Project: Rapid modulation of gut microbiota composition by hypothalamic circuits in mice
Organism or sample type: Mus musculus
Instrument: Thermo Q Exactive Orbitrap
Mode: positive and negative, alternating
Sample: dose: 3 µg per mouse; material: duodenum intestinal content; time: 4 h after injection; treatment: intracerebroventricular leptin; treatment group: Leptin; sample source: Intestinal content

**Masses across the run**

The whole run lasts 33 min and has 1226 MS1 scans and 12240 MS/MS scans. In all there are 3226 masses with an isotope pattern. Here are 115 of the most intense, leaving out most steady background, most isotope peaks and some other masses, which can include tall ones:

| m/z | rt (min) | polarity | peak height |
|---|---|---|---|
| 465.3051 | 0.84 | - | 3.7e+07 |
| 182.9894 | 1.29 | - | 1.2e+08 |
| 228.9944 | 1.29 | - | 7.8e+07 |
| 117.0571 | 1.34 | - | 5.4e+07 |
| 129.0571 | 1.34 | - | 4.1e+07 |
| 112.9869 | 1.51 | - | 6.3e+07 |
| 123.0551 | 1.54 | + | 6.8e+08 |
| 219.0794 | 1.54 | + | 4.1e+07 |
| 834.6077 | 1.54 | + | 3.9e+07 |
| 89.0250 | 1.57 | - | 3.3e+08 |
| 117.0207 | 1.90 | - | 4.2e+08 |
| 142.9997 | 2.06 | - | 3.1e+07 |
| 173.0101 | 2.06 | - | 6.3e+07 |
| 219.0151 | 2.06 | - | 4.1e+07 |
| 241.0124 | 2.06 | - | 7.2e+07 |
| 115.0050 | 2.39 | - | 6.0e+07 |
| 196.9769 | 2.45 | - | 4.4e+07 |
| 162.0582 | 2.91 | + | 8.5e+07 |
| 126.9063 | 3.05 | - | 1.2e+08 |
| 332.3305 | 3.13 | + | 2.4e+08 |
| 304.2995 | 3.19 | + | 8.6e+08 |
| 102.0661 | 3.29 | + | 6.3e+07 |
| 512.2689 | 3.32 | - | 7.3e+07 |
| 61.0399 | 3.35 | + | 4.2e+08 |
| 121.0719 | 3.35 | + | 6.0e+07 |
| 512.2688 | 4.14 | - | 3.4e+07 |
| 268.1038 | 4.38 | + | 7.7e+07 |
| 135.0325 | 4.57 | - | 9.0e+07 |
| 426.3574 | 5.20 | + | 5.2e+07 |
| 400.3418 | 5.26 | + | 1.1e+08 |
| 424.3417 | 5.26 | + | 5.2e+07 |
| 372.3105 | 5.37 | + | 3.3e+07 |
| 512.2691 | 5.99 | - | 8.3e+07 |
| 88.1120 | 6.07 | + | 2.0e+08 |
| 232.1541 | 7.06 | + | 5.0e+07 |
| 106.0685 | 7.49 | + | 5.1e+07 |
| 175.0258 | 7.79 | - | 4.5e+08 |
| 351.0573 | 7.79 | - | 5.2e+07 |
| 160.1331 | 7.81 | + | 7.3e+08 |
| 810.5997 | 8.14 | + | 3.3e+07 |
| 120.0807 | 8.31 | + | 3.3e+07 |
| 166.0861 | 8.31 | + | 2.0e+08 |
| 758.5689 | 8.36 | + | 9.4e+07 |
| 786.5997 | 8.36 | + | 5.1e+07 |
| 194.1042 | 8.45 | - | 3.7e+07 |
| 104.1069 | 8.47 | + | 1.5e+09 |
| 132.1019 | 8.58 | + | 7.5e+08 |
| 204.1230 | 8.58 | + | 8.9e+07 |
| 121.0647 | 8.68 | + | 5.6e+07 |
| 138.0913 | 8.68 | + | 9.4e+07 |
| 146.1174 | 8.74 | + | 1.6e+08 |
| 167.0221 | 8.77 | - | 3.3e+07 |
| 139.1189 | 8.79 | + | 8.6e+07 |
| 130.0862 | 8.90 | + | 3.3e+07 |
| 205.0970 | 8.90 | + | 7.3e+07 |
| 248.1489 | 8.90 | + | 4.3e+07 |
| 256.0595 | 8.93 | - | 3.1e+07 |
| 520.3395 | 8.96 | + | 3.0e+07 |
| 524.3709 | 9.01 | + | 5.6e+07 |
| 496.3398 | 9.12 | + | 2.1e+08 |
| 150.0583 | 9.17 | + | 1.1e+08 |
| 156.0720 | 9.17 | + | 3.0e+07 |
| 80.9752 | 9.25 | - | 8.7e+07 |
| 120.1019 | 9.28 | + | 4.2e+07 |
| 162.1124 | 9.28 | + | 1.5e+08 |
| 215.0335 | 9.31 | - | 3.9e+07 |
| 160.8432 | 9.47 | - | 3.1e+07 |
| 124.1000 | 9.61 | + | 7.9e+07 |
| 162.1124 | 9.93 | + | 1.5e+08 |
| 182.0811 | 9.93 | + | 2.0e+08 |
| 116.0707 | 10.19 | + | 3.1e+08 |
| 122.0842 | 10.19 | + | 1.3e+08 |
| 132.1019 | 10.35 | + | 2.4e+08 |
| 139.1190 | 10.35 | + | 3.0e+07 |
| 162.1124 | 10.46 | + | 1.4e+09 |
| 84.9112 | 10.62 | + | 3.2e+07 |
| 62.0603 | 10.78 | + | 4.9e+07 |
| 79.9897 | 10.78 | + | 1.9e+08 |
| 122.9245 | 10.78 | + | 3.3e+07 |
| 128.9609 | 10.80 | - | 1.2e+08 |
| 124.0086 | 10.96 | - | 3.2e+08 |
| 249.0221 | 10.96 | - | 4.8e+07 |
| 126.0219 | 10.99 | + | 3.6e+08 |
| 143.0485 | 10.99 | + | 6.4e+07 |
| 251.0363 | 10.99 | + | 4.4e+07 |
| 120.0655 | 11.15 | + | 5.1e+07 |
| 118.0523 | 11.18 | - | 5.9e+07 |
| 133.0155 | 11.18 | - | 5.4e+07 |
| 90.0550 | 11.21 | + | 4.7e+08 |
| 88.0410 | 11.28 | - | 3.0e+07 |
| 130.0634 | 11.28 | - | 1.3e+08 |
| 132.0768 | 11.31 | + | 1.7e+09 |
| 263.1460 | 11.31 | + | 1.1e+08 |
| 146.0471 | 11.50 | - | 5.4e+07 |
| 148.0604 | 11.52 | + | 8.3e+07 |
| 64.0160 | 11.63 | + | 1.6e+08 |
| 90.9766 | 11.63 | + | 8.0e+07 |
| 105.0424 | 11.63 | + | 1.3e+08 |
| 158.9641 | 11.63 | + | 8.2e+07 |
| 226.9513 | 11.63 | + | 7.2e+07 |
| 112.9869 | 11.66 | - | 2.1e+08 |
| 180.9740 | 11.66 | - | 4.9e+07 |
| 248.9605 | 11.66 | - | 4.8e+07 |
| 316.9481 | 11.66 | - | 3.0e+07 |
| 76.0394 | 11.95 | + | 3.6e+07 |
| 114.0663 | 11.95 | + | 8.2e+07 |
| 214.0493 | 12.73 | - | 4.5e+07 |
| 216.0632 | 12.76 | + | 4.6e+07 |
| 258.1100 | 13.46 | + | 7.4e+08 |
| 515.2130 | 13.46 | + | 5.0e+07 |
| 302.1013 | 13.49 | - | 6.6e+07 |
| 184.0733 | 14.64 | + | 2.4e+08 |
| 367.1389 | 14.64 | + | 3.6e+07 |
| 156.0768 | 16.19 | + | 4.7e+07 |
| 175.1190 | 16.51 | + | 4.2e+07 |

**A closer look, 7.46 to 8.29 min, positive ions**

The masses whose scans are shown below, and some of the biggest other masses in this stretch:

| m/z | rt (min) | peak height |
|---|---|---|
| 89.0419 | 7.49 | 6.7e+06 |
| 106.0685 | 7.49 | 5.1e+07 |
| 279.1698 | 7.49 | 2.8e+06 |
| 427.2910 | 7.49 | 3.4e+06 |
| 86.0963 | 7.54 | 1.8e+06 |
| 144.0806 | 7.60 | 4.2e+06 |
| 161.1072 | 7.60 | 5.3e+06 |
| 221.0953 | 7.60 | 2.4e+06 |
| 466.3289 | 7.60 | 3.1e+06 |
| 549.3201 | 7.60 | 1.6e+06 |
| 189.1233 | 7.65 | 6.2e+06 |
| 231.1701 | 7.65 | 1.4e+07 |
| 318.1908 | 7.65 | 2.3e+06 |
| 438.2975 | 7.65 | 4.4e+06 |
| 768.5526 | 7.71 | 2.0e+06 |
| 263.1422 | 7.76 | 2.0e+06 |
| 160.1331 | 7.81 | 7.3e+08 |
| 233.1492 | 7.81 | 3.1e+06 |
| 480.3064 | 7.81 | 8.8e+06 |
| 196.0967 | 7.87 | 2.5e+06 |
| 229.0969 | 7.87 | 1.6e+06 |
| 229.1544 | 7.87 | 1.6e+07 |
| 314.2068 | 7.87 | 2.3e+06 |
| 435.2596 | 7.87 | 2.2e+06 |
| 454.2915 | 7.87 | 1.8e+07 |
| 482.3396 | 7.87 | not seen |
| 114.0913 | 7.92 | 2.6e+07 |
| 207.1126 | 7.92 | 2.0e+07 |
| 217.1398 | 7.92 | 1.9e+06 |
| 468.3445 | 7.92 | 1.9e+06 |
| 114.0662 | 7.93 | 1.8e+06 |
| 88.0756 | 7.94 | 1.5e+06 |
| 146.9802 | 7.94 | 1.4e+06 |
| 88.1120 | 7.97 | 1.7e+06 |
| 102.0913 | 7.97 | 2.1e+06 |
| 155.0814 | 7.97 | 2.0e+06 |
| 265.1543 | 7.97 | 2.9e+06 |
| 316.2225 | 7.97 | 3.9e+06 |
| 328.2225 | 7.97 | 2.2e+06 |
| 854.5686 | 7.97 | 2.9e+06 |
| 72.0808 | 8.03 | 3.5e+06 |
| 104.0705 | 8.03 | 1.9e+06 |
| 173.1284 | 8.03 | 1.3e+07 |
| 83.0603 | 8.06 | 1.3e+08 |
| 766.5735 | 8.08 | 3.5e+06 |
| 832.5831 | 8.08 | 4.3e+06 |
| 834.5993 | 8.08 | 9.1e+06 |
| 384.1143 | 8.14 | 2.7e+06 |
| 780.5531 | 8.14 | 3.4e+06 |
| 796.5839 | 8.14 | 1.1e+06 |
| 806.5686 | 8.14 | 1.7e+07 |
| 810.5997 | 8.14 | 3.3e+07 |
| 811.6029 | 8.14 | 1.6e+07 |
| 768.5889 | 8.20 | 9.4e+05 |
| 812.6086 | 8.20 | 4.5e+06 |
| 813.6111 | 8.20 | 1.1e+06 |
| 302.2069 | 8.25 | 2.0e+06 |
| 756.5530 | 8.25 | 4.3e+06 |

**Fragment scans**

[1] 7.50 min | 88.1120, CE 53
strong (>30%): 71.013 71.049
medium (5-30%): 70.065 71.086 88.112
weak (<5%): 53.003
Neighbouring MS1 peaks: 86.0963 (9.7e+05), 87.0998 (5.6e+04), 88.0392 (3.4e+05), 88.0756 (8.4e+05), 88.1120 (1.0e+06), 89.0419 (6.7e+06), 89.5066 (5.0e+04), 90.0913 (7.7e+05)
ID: The ion is C5H14N+. A better scan would help confirm this. Much of the strong signal is not assigned to this ion. The spectrum may be mixed.

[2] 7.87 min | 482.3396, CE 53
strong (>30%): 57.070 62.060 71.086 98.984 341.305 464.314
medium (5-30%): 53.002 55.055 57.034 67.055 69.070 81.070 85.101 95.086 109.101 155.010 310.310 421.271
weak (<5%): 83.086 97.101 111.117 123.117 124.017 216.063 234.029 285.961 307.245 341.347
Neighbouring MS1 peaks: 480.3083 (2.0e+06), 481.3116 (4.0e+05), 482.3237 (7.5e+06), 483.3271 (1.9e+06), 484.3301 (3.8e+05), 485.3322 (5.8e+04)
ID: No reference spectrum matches. No confident formula. By mass alone: 109.101 C8H13+, 95.086 C7H11+, 85.101 C6H13+, 81.070 C6H9+, 71.086 C5H11+, 69.070 C5H9+, 67.055 C5H7+, 62.060 C2H8NO+, 57.070 C4H9+, 57.034 C3H5O+, 55.055 C4H7+.

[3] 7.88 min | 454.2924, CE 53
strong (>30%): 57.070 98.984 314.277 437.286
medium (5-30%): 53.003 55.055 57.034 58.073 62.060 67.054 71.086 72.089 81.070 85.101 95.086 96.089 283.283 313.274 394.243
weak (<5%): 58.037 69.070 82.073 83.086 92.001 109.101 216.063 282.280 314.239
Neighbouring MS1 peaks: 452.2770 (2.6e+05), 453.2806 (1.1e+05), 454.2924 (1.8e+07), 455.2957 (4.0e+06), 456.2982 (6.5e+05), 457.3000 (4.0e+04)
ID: The ion is C21H45NO7P+.

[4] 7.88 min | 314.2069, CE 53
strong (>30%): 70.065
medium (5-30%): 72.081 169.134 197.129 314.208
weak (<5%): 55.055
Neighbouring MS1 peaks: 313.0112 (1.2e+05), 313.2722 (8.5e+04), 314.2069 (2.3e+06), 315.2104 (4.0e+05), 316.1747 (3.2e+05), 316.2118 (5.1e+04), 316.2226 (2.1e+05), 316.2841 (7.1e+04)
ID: Tentatively Pro-Val-Val, CC(C)C(NC(=O)C(NC(=O)C1CCCN1)C(C)C)C(=O)O or a related isomer (C15H27N3O4, [M+H]+). (p = 0.67).
Peak formulas, by exact mass:
314.208: C15H28N3O4+ precursor
197.129: C10H17N2O2+ (C5H11NO2 lost)
169.134: C9H17N2O+ (C6H11NO3 lost)
72.081: C4H10N+
70.065: C4H8N+

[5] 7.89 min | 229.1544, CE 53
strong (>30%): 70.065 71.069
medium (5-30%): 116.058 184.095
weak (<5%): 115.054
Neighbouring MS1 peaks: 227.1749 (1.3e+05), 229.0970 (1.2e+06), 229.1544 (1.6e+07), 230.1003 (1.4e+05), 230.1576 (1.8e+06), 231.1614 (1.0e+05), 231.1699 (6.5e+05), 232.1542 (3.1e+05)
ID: The ion is C11H21N2O3+. A better scan would help confirm this. (p = 0.97).
Peak formulas, by exact mass:
115.054: C9H7+
70.065: C4H8N+ (C7H13NO3 lost)

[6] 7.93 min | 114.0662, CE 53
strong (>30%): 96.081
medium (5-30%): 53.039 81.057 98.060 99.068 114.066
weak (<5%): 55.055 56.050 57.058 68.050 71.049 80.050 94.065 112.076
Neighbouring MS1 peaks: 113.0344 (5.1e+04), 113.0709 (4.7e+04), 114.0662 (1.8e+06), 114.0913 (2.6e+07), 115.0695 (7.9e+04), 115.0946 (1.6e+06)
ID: The ion is C4H8N3O+. A better scan would help confirm this. The spectrum may be mixed.

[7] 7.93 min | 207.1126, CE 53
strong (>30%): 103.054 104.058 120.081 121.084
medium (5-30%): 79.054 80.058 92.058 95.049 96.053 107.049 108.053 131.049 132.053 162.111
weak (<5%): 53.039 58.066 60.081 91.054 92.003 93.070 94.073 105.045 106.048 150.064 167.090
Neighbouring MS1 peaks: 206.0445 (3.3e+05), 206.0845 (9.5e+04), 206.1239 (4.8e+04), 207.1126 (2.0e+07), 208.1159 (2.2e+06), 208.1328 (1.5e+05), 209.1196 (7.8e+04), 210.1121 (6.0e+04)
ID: The ion is C11H15N2O2+. (p = 0.99). Class: Carboxylic acids and derivatives.
Peak formulas, by exact mass:
131.049: C9H7O+ (C2H8N2O lost)
120.081: C8H10N+ (C3H5NO2 lost)
107.049: C7H7O+ (C4H8N2O lost)
103.054: C8H7+ (C3H8N2O2 lost)
95.049: C6H7O+ (C5H8N2O lost)
79.054: C6H7+ (C5H8N2O2 lost)

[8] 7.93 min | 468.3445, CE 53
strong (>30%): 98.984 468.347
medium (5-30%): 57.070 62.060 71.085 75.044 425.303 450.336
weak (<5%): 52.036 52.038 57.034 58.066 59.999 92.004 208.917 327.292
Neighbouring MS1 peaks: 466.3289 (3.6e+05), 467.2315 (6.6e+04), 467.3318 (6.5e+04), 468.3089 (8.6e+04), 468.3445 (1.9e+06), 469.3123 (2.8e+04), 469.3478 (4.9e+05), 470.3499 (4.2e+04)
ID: Tentatively the lipid LPE O-18:0 (C23H50NO6P, [M+H]+). (p = 0.62).
Peak formulas, by exact mass:
468.347: C23H51NO6P+ precursor
450.336: C23H49NO5P+ (H2O lost)
425.303: C21H46O6P+ (C2H5N lost)
98.984: H4O4P+
75.044: C3H7O2+
71.085: C5H11+
62.060: C2H8NO+
58.066: C3H8N+
57.070: C4H9+
57.034: C3H5O+

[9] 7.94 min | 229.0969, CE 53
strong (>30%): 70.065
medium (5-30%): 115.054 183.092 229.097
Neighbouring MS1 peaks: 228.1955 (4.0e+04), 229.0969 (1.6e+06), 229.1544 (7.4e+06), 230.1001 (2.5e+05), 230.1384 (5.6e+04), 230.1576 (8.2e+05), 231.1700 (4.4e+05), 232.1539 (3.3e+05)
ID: Tentative composition C13H13N2O2+. (p = 0.84) The spectrum may be mixed.
Peak formulas, by exact mass:
229.097: C13H13N2O2+ precursor
183.092: C12H11N2+ (CH2O2 lost)
115.054: C9H7+ (C4H6N2O2 lost)
70.065: C4H8N+ (C9H5NO2 lost)

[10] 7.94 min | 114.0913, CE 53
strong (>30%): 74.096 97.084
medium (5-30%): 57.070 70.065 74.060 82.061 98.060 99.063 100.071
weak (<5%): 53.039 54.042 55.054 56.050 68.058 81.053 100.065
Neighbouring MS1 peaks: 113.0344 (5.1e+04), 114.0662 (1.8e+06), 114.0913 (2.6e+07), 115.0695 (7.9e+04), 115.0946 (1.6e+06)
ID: Ion C6H12NO+, likely [M+H]+ of C6H11NO; structure open. Much of the strong signal is not assigned to this ion.

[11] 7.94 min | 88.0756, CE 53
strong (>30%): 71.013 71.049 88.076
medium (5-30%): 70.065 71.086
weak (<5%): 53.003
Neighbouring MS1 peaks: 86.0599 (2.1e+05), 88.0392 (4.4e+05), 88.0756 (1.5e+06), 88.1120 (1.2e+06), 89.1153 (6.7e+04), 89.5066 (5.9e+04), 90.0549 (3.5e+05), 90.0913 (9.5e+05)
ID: Likely 4-Aminobutanal, NCCCC=O (C4H9NO, [M+H]+). (p = 0.73) The spectrum may be mixed.
Structure candidates for C4H9NO [M+H]+, most likely first:
4-Aminobutanal, NCCCC=O 73%
Butyramide, CCCC(N)=O 4%
not listed 23%
Peak formulas, by exact mass:
88.076: C4H10NO+ precursor
71.049: C4H7O+ (NH3 lost)
70.065: C4H8N+ (H2O lost)

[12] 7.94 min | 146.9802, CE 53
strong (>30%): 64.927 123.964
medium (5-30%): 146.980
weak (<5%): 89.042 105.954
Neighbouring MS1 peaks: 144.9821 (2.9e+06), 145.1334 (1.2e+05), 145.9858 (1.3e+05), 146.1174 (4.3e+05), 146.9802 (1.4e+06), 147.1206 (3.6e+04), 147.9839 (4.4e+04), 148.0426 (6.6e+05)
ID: Likely inorganic or metal-containing ion. (p = 0.80)

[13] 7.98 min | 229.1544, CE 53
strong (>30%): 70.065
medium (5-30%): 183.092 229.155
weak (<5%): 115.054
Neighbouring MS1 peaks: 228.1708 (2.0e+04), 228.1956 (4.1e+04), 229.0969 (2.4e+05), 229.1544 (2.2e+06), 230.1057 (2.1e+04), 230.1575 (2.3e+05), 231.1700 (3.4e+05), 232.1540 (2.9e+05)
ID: Tentative composition C11H21N2O3+. (p = 0.59).
Peak formulas, by exact mass:
229.155: C11H21N2O3+ precursor
115.054: C9H7+
70.065: C4H8N+ (C7H13NO3 lost)

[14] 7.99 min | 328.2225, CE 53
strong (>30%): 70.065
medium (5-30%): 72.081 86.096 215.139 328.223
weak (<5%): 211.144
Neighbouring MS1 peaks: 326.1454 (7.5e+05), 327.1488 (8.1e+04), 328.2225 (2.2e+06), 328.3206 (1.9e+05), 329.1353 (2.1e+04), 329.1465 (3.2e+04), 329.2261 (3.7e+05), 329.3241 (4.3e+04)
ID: Ion C16H30N3O4+, likely [M+H]+ of C16H29N3O4; structure open. (p = 0.96).
Structure candidates for C16H29N3O4 [M+H]+, most likely first:
Ile-Pro-Val, CCC(C)C(N)C(=O)N1CCCC1C(=O)NC(C(=O)O)C(C)C 28%
Leu-Pro-Val, CC(C)CC(N)C(=O)N1CCCC1C(=O)NC(C(=O)O)C(C)C 10%
CCC(C)C(NC(=O)C1CCCN1C(=O)C(N)C(C)C)C(=O)O 3%
not listed 59%
Peak formulas, by exact mass:
328.223: C16H30N3O4+ precursor
215.139: C10H19N2O3+ (C6H11NO lost)
86.096: C5H12N+
72.081: C4H10N+
70.065: C4H8N+

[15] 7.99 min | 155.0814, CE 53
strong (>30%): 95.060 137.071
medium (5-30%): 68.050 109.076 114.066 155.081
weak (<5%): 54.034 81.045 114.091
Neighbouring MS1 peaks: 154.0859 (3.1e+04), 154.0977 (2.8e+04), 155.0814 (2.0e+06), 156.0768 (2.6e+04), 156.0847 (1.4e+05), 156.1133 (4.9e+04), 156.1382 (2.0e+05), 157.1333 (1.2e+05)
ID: Ion C7H11N2O2+, likely [M+H]+ of C7H10N2O2; structure open. (p = 1.00).
Structure candidates for C7H10N2O2 [M+H]+, most likely first:
3-(1-methylimidazol-4-yl)propanoic acid, Cn1cnc(CCC(=O)O)c1 23%
not listed 77%
Peak formulas, by exact mass:
155.081: C7H11N2O2+ precursor
137.071: C7H9N2O+ (H2O lost)
109.076: C6H9N2+ (CH2O2 lost)
95.060: C5H7N2+ (C2H4O2 lost)
68.050: C4H6N+ (C3H5NO2 lost)
54.034: C3H4N+ (C4H7NO2 lost)

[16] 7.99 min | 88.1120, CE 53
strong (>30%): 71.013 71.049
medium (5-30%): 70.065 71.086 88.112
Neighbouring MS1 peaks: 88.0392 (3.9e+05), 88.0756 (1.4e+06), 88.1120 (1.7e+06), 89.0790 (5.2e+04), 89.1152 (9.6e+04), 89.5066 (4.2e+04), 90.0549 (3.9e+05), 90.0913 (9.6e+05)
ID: The ion is C5H14N+. A better scan would help confirm this. Much of the strong signal is not assigned to this ion. The spectrum may be mixed.

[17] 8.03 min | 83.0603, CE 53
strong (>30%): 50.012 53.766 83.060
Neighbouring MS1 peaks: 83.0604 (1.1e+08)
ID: The ion is C4H7N2+. A better scan would help confirm this.

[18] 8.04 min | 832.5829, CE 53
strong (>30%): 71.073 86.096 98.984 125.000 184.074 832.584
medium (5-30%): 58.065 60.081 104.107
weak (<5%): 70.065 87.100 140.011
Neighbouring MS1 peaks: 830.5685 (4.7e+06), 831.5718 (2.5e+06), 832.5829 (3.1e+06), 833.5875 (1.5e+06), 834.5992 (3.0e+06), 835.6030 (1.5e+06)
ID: phosphatidylcholine; PC 40:7; C48H82NO8P; [M+H]+.
Peak formulas, by exact mass:
832.584: C48H83NO8P+ precursor
184.074: C5H15NO4P+
125.000: C2H6O4P+
104.107: C5H14NO+
98.984: H4O4P+
86.096: C5H12N+
60.081: C3H10N+
58.065: C3H8N+

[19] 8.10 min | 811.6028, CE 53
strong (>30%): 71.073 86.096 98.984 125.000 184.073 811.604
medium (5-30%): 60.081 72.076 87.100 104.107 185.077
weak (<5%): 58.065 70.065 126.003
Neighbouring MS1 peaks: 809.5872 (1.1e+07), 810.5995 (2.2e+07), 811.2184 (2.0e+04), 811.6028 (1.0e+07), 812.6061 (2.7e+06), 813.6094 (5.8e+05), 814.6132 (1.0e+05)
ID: Likely the lipid PC 38:4 (C46H84NO8P, [M+H]+). The selected precursor is its M+1 isotope peak. (p = 0.83)

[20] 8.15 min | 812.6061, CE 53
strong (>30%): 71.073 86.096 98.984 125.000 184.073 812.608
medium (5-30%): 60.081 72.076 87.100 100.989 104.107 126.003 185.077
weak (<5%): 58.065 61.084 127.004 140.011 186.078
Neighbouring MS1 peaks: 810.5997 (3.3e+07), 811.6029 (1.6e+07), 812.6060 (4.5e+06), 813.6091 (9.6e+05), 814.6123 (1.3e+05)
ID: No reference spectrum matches. No confident formula. By mass alone: 104.107 C5H14NO+, 86.096 C5H12N+, 60.081 C3H10N+.

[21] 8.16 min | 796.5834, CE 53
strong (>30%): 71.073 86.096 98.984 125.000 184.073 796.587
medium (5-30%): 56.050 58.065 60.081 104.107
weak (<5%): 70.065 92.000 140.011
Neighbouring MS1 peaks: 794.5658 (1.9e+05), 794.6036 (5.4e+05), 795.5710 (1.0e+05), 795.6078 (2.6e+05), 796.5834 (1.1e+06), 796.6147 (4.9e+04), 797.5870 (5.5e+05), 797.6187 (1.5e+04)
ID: The ion is C45H83NO8P+. (p = 0.94).
Peak formulas, by exact mass:
796.587: C45H83NO8P+ precursor
184.073: C5H15NO4P+
125.000: C2H6O4P+
104.107: C5H14NO+
98.984: H4O4P+
86.096: C5H12N+
60.081: C3H10N+
58.065: C3H8N+
56.050: C3H6N+

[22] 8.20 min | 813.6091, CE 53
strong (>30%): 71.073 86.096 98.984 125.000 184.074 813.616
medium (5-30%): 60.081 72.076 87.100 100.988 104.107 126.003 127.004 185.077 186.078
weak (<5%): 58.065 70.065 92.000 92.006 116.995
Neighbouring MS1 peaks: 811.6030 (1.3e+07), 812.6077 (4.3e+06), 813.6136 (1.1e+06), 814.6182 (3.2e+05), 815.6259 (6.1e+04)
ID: Tentative composition C45H86N2O8P+.
Peak formulas, by exact mass:
813.616: C45H86N2O8P+ precursor
184.074: C5H15NO4P+
125.000: C2H6O4P+
104.107: C5H14NO+
98.984: H4O4P+
86.096: C5H12N+
60.081: C3H10N+

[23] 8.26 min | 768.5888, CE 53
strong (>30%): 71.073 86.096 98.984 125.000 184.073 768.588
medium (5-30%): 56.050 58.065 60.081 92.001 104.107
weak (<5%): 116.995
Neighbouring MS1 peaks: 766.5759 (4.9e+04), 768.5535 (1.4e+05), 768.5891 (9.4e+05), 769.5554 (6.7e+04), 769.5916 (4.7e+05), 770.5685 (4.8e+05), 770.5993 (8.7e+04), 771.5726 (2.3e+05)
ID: Level 3: PC O-36:4 | C44H82NO7P | [M+H]+.
Peak formulas, by exact mass:
768.588: C44H83NO7P+ precursor
184.073: C5H15NO4P+
125.000: C2H6O4P+
104.107: C5H14NO+
98.984: H4O4P+
86.096: C5H12N+
60.081: C3H10N+
58.065: C3H8N+
56.050: C3H6N+

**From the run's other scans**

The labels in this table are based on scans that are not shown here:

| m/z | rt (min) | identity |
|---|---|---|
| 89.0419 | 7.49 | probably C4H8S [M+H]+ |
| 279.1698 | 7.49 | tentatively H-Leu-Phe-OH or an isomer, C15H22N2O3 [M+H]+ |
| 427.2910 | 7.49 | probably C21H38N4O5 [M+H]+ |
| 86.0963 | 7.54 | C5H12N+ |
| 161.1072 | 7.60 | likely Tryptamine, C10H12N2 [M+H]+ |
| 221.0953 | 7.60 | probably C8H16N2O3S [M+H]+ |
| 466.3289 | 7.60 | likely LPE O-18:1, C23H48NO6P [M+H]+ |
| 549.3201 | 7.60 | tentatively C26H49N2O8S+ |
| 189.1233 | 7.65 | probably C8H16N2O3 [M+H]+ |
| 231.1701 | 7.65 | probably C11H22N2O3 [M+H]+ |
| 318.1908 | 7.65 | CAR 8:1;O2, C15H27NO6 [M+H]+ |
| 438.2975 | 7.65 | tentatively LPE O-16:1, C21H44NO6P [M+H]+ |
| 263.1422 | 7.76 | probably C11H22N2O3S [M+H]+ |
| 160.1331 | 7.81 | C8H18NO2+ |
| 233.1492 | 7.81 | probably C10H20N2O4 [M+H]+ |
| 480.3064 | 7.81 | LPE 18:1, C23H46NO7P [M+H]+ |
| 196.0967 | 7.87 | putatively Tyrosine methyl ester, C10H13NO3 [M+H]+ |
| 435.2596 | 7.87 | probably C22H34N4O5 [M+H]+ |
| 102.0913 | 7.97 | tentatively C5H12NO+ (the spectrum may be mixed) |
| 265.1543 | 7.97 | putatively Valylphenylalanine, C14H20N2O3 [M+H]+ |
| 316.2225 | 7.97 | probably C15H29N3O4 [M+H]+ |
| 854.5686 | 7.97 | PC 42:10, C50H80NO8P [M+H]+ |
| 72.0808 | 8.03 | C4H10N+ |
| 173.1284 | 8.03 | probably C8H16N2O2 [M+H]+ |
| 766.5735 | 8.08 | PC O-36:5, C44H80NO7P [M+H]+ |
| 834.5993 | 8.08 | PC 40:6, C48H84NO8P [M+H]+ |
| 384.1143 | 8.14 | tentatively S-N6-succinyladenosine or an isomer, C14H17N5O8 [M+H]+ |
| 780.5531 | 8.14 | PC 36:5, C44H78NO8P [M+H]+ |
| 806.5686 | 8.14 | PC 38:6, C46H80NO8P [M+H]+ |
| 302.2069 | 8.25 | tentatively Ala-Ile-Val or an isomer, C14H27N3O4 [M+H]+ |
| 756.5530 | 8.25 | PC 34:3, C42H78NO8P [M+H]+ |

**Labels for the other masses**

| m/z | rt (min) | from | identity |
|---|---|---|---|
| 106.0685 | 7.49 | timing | probably [M+NH4]+ of the molecule that gives 89.0419 (C4H8S) |
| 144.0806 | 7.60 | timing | probably [M+H-NH3]+ of the molecule that gives 161.1072 (likely Tryptamine) |
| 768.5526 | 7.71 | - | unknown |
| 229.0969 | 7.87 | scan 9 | tentatively C13H13N2O2+ (the spectrum may be mixed) |
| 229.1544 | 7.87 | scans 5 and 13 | probably C11H21N2O3+ |
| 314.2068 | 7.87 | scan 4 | tentatively Pro-Val-Val or an isomer, C15H27N3O4 [M+H]+ |
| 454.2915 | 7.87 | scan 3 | probably C21H45NO7P+ |
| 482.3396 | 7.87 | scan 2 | unknown |
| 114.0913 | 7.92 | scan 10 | probably C6H11NO [M+H]+ (the spectrum may be mixed) |
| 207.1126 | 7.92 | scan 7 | C11H15N2O2+ |
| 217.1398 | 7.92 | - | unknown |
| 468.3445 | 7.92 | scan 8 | tentatively LPE O-18:0, C23H50NO6P [M+H]+ |
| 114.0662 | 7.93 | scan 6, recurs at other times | probably C4H8N3O+ (the spectrum may be mixed) (perhaps background, or a peak's tail) |
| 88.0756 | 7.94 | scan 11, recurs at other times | likely 4-Aminobutanal, C4H9NO [M+H]+ (the spectrum may be mixed) (perhaps background, or a peak's tail) |
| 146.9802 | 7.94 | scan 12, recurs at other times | probably an inorganic or metal-containing ion (perhaps background, or a peak's tail) |
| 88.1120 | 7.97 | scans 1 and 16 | probably C5H14N+ (the spectrum may be mixed) |
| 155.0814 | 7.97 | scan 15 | probably C7H10N2O2 [M+H]+ |
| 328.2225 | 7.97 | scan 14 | probably C16H29N3O4 [M+H]+ |
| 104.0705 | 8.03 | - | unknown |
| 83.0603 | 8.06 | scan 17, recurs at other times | probably C4H7N2+ (perhaps background, or a peak's tail) |
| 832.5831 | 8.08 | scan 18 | PC 40:7, C48H82NO8P [M+H]+ |
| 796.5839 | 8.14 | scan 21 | C45H83NO8P+ |
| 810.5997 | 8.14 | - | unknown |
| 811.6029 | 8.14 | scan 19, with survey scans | probably an isotope peak of 810.5997 |
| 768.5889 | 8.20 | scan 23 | PC O-36:4, C44H82NO7P [M+H]+ |
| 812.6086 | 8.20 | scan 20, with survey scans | probably an isotope peak of 810.5997 |
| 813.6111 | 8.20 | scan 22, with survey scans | probably an isotope peak of 810.5997, and not the ion that its scan alone suggests |

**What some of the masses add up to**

- At 7.49 min, 2 masses probably come from one molecule, C4H8S: 89.0419 [M+H]+ and 106.0685 [M+NH4]+.
- At 7.60 min, 2 masses probably come from one molecule, likely Tryptamine (C10H12N2): 161.1072 [M+H]+ and 144.0806 [M+H-NH3]+.